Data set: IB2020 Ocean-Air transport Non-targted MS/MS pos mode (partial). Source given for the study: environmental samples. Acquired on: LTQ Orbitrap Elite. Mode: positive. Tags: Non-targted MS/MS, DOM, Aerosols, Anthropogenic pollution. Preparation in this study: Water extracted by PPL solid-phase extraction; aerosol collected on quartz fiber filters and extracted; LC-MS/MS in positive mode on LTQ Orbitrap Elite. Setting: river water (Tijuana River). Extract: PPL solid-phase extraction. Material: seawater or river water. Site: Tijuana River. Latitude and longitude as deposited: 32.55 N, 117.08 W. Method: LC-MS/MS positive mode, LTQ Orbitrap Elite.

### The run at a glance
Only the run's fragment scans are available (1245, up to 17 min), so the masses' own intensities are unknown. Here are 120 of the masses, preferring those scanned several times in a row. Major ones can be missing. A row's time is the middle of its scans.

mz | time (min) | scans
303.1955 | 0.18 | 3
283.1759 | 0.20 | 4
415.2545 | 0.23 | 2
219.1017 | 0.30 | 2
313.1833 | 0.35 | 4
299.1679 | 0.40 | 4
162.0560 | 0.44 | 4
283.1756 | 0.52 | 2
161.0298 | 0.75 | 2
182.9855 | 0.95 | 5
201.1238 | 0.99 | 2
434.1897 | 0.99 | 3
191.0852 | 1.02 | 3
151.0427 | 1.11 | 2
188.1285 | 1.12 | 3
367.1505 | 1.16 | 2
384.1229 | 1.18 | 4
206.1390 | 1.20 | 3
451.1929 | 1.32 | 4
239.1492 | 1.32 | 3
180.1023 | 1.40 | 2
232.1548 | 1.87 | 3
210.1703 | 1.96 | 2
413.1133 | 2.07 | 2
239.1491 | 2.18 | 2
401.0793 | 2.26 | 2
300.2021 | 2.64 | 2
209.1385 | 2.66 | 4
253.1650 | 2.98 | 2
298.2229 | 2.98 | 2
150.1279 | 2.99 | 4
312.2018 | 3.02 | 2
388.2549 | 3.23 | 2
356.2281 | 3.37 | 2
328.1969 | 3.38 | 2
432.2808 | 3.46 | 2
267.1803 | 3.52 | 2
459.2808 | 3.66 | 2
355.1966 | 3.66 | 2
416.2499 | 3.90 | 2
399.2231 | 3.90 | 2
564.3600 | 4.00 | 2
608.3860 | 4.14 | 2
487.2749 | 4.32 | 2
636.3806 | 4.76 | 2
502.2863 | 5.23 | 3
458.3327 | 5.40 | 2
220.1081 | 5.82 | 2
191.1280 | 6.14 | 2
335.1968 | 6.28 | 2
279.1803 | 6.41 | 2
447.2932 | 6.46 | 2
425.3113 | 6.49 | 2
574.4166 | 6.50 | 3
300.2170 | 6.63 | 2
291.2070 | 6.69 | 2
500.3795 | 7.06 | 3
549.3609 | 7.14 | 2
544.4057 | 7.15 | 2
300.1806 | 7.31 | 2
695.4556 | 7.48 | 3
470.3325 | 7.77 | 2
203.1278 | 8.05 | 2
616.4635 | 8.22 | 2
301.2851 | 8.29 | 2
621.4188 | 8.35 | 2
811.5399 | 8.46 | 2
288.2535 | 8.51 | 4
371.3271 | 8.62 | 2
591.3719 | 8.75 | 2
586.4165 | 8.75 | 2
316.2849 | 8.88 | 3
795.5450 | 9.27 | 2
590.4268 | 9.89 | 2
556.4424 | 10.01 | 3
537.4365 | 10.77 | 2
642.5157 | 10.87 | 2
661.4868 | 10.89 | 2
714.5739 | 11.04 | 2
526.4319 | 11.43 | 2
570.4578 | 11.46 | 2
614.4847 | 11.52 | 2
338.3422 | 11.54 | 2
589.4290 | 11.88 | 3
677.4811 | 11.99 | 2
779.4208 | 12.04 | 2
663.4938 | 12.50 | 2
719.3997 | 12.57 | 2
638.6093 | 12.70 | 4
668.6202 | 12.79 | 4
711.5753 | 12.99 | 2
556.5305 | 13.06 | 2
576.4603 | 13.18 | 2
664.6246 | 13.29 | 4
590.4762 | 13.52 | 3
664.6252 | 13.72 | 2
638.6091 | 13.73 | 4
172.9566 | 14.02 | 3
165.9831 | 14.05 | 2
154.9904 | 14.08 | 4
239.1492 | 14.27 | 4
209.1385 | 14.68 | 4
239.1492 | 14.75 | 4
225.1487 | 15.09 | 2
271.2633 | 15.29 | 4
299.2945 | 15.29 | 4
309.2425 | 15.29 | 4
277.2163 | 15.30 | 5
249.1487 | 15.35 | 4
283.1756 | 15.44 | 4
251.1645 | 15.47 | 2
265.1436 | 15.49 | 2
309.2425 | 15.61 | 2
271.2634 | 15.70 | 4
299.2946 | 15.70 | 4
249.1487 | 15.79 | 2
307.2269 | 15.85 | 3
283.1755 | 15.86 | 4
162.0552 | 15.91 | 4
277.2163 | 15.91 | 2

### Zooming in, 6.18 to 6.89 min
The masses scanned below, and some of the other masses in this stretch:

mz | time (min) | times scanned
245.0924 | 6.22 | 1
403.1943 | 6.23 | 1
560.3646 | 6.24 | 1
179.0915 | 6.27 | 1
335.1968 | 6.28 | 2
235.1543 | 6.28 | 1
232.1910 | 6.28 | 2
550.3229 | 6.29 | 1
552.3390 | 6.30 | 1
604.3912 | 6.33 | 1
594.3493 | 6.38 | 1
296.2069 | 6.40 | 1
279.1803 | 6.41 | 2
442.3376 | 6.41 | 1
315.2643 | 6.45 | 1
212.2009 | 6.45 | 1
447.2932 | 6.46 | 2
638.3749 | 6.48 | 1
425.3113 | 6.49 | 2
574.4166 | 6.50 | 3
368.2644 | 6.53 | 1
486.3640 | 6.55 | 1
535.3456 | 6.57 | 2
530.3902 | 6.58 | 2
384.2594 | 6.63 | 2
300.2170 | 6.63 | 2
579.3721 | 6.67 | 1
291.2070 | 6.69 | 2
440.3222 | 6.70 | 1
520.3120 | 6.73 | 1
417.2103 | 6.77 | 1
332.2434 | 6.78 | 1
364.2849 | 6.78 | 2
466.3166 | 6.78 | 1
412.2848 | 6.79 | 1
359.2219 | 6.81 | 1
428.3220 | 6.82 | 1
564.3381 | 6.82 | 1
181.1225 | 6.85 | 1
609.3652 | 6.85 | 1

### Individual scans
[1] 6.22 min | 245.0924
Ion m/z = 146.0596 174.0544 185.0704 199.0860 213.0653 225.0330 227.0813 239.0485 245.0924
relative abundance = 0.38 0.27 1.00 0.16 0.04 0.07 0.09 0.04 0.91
C13H13N2O3+; most likely C13H12N2O3 as [M+H]+. No structure assigned.
Possible structures for C13H12N2O3 [M+H]+ (probability): methyl 2-(isoquinoline-1-carbonylamino)acetate, COC(=O)CNC(=O)c1nccc2ccccc12 (0.17) | other (0.83)
Annotated peaks: 146.0596: C9H8NO+ (C4H5NO2 lost) | 174.0544: C10H8NO2+ (C3H5NO lost) | 185.0704: C11H9N2O+ (C2H4O2 lost) | 199.0860: C12H11N2O+ (CH2O2 lost) | 227.0813: C13H11N2O2+ (H2O lost) | 245.0924: precursor

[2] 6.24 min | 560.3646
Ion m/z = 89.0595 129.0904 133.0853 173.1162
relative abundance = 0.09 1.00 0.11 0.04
C25H54NO12+; most likely C25H50O12 as [M+NH4]+. No structure assigned.
Possible structures for C25H50O12 [M+NH4]+ (probability): CCC(C)C(=O)OCCOCCOCCOCCOCCOCCOCCOCCOCCOCCO (0.19) | CCCCC(=O)OCCOCCOCCOCCOCCOCCOCCOCCOCCOCCO (in silico) (0.07) | CC(C)CC(=O)OCCOCCOCCOCCOCCOCCOCCOCCOCCOCCO (in silico) (0.05) | other (0.69)
Annotated peaks: 89.0595: C4H9O2+ | 129.0904: C7H13O2+ | 133.0853: C6H13O3+

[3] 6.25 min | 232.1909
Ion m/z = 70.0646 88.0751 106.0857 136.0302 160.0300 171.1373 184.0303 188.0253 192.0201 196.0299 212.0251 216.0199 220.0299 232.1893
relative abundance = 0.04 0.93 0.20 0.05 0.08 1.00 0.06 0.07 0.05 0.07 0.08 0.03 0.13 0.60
C12H26NO3+; most likely C12H25NO3 as [M+H]+. No structure assigned. This scan alone may not settle the call.
Possible structures for C12H25NO3 [M+H]+ (probability): N,N-bis(2-hydroxyethyl)octanamide, CCCCCCCC(=O)N(CCO)CCO (0.35) | other (0.65)
Annotated peaks: 88.0751: C4H10NO+ | 106.0857: C4H12NO2+ | 171.1373: C10H19O2+ (C2H7NO lost) | 232.1893: precursor

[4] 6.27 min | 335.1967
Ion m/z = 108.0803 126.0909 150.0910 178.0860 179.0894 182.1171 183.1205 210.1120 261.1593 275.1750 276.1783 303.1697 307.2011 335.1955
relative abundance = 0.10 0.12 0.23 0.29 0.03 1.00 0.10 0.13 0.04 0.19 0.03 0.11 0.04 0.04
C18H27N2O4+; most likely C18H26N2O4 as [M+H]+. No structure assigned.
Annotated peaks: 108.0803: C7H10N+ | 126.0909: C7H12NO+ | 150.0910: C9H12NO+ | 178.0860: C10H12NO2+ | 182.1171: C10H16NO2+ | 210.1120: C11H16NO3+ | 261.1593: C15H21N2O2+ (C3H6O2 lost) | 275.1750: C16H23N2O2+ (C2H4O2 lost) | 303.1697: C17H23N2O3+ (CH4O lost) | 335.1955: precursor

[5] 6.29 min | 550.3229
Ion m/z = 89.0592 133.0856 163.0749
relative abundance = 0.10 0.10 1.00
C26H48NO11+; most likely C26H44O11 as [M+NH4]+. No structure assigned.
Possible structures for C26H44O11 [M+NH4]+ (probability): O=C(Cc1ccccc1)OCCOCCOCCOCCOCCOCCOCCOCCOCCO (in silico) (0.21) | other (0.79)
Annotated peaks: 89.0592: C4H9O2+ | 133.0856: C6H13O3+ | 163.0749: C10H11O2+

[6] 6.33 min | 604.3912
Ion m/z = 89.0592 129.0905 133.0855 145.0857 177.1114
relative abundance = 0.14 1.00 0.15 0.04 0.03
C27H58NO13+; most likely C27H54O13 as [M+NH4]+. No structure assigned.
Possible structures for C27H54O13 [M+NH4]+ (probability): CCC(C)C(=O)OCCOCCOCCOCCOCCOCCOCCOCCOCCOCCOCCO (0.23) | CC(C)CC(=O)OCCOCCOCCOCCOCCOCCOCCOCCOCCOCCOCCO (in silico) (0.06) | CCCCC(=O)OCCOCCOCCOCCOCCOCCOCCOCCOCCOCCOCCO (in silico) (0.05) | other (0.66)
Annotated peaks: 89.0592: C4H9O2+ | 129.0905: C7H13O2+ | 133.0855: C6H13O3+

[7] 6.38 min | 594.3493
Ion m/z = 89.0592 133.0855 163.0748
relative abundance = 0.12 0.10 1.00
C28H52NO12+; most likely C28H48O12 as [M+NH4]+. No structure assigned. Likely class: Benzene and substituted derivatives.
Possible structures for C28H48O12 [M+NH4]+ (probability): O=C(Cc1ccccc1)OCCOCCOCCOCCOCCOCCOCCOCCOCCOCCO (in silico) (0.21) | O=C(CCOCCOCCOCCOCCOCCOCCOCCOCCOCCO)OCc1ccccc1 (0.04) | other (0.75)
Annotated peaks: 89.0592: C4H9O2+ | 133.0855: C6H13O3+ | 163.0748: C10H11O2+

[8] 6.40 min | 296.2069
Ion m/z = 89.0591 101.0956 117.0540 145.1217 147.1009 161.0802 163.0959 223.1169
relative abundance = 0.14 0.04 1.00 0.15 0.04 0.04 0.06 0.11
Tentatively methyl 2-[2-[2-(2-butoxyethoxy)ethoxy]ethoxy]acetate, CCCCOCCOCCOCCOCC(=O)OC (C13H26O6, [M+NH4]+).
Possible structures for C13H26O6 [M+NH4]+ (probability): methyl 2-[2-[2-(2-butoxyethoxy)ethoxy]ethoxy]acetate, CCCCOCCOCCOCCOCC(=O)OC (0.66) | other (0.34)
Annotated peaks: 89.0591: C4H9O2+ | 117.0540: C5H9O3+ | 145.1217: C8H17O2+ | 163.0959: C7H15O4+ | 223.1169: C9H19O6+ (C4H11N lost)

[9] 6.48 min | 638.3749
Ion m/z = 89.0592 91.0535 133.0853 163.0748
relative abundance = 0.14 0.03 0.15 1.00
C30H56NO13+; most likely C30H52O13 as [M+NH4]+. No structure assigned.
Possible structures for C30H52O13 [M+NH4]+ (probability): O=C(Cc1ccccc1)OCCOCCOCCOCCOCCOCCOCCOCCOCCOCCOCCO (in silico) (0.18) | other (0.82)
Annotated peaks: 89.0592: C4H9O2+ | 133.0853: C6H13O3+ | 163.0748: C10H11O2+

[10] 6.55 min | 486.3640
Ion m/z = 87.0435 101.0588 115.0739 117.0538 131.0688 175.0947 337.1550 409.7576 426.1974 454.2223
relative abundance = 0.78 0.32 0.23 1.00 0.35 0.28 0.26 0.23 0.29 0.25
C23H52NO9+; most likely C23H48O9 as [M+NH4]+. No structure assigned. This scan alone may not settle the call.
Possible structures for C23H48O9 [M+NH4]+ (probability): CC(O)COC(C)COC(C)COC(C)COC(C)COC(C)COC(C)COCCO (in silico) (0.08) | CC(CO)OCC(C)OCC(C)OCC(C)OCC(C)OCC(C)OCC(C)OCCO (in silico) (0.03) | other (0.89)
Annotated peaks: 87.0435: C4H7O2+ | 101.0588: C5H9O2+ | 115.0739: C6H11O2+ | 117.0538: C5H9O3+ | 131.0688: C6H11O3+

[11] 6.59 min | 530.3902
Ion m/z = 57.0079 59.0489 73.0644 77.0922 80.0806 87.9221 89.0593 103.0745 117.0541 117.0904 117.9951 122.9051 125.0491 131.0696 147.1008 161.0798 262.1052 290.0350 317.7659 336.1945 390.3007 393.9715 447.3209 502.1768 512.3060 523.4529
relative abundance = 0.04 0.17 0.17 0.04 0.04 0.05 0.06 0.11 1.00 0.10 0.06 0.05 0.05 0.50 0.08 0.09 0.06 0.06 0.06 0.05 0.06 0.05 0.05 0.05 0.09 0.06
C25H56NO10+; most likely C25H52O10 as [M+NH4]+. No structure assigned.
Annotated peaks: 59.0489: C3H7O+ | 73.0644: C4H9O+ | 89.0593: C4H9O2+ | 103.0745: C5H11O2+ | 117.0541: C5H9O3+ | 117.0904: C6H13O2+ | 131.0696: C6H11O3+ | 147.1008: C7H15O3+ | 161.0798: C7H13O4+

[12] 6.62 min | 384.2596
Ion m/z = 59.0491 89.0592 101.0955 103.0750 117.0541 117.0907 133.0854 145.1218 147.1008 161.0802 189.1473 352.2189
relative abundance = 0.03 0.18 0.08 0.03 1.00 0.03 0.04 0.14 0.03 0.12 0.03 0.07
Candidate ion formulas, none certain: C17H38NO8+, score 0.53. Under C17H38NO8+: fragment formulas: 161.0802 C7H13O4+, 145.1218 C8H17O2+, 133.0854 C6H13O3+, 117.0541 C5H9O3+, 101.0955 C6H13O+, 89.0592 C4H9O2+. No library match.

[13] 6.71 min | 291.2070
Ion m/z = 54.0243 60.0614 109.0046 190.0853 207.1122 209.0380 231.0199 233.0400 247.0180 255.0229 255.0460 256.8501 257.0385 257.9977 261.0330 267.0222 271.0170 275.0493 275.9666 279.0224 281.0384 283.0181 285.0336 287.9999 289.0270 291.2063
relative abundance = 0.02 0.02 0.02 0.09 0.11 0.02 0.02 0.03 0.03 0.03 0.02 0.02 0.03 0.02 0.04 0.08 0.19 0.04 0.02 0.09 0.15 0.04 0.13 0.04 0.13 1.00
Ion formula probably C17H27N2O2+.

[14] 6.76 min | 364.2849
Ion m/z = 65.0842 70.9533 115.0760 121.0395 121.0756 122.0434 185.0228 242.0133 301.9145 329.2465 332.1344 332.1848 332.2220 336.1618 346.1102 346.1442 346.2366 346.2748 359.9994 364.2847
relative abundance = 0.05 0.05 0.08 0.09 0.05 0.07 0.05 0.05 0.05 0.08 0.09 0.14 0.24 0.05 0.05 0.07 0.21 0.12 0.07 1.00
Ion formula probably C22H38NO3+.

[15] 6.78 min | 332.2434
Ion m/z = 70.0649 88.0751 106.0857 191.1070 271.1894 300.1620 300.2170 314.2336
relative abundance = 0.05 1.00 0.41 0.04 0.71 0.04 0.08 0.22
C17H34NO5+; most likely C17H33NO5 as [M+H]+. No structure assigned.
Possible structures for C17H33NO5 [M+H]+ (probability): O=C(O)CCCCCCCCCCCC(=O)OCCNCCO (in silico) (0.21) | other (0.79)
Annotated peaks: 70.0649: C4H8N+ | 88.0751: C4H10NO+ | 106.0857: C4H12NO2+ | 271.1894: C15H27O4+ (C2H7NO lost)

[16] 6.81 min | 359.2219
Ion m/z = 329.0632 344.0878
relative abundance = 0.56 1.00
Composition C22H31O4+; not identified further. This scan alone may not settle the call.

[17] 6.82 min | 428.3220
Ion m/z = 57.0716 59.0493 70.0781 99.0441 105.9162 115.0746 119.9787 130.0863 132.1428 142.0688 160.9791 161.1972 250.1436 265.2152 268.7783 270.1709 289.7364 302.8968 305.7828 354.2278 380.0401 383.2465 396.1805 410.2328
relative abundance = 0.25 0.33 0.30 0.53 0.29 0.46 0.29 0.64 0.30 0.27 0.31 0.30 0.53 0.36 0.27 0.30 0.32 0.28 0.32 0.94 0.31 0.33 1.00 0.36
Composition C20H46NO8+; not identified further. This scan alone may not settle the call.

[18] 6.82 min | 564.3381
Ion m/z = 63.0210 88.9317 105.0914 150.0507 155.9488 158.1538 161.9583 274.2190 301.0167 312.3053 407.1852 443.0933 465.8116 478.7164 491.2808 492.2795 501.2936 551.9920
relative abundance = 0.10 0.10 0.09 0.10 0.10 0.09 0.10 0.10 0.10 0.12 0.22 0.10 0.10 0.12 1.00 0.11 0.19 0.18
Ion formula probably C25H51NNaO11+. This ion alone may not settle the call.

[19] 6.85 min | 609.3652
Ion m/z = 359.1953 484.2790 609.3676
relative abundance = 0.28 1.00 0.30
Ion formula probably C34H49N4O6+.
Annotated peaks: 359.1953: C20H27N2O4+ | 484.2790: C27H38N3O5+ | 609.3676: precursor

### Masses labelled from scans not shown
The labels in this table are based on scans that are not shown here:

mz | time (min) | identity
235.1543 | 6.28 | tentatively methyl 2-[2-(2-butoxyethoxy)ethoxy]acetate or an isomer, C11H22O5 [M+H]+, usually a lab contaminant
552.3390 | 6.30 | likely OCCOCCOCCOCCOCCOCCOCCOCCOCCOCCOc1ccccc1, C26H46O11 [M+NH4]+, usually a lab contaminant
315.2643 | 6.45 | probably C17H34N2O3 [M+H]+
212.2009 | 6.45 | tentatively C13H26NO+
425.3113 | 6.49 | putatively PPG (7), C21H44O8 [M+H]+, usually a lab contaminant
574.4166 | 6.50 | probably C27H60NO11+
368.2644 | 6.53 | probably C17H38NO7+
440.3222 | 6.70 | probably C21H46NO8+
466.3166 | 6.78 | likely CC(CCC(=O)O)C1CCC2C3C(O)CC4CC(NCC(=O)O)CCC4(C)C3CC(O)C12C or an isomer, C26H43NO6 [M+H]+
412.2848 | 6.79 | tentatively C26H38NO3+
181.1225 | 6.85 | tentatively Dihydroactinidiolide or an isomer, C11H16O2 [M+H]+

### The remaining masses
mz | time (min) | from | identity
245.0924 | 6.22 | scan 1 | probably C13H12N2O3 [M+H]+
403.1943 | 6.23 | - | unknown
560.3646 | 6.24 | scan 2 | probably C25H50O12 [M+NH4]+
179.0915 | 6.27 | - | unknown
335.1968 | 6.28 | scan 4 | probably C18H26N2O4 [M+H]+
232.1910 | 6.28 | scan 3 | probably C12H25NO3 [M+H]+
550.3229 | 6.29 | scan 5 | probably C26H44O11 [M+NH4]+
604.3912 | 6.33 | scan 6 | probably C27H54O13 [M+NH4]+
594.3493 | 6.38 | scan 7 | probably C28H48O12 [M+NH4]+
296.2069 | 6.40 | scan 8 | tentatively methyl 2-[2-[2-(2-butoxyethoxy)ethoxy]ethoxy]acetate, C13H26O6 [M+NH4]+, usually a lab contaminant
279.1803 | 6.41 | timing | probably [M+H]+ of the molecule that gives 296.2069 (C13H26O6), usually a lab contaminant
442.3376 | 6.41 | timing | probably [M+NH4]+ of the molecule that gives 425.3113 (putatively PPG (7)), usually a lab contaminant
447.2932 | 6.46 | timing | probably [M+Na]+ of the molecule that gives 425.3113 (putatively PPG (7)), usually a lab contaminant
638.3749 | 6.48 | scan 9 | probably C30H52O13 [M+NH4]+
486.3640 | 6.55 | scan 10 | probably C23H48O9 [M+NH4]+
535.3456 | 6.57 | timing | probably [M+Na]+ of the molecule that gives 530.3902 (C25H52O10)
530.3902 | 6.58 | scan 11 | probably C25H52O10 [M+NH4]+
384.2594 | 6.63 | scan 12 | unknown
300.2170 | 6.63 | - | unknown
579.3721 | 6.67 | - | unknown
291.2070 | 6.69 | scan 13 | tentatively C17H27N2O2+
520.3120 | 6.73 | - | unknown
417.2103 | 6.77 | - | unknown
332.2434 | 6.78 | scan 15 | probably C17H33NO5 [M+H]+
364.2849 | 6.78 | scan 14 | tentatively C22H38NO3+
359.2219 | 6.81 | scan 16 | probably C22H31O4+
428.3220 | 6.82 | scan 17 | probably C20H46NO8+
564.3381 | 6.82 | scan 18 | tentatively C25H51NNaO11+
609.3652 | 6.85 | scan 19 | tentatively C34H49N4O6+

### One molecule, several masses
- At 6.40 min, 2 masses probably come from one molecule, tentatively methyl 2-[2-[2-(2-butoxyethoxy)ethoxy]ethoxy]acetate (C13H26O6), usually a lab contaminant: 296.2069 [M+NH4]+ and 279.1803 [M+H]+.
- At 6.49 min, 3 masses probably come from one molecule, putatively PPG (7) (C21H44O8), usually a lab contaminant: 425.3113 [M+H]+, 447.2932 [M+Na]+ and 442.3376 [M+NH4]+.
- At 6.58 min, 2 masses probably come from one molecule, C25H52O10: 530.3902 [M+NH4]+ and 535.3456 [M+Na]+.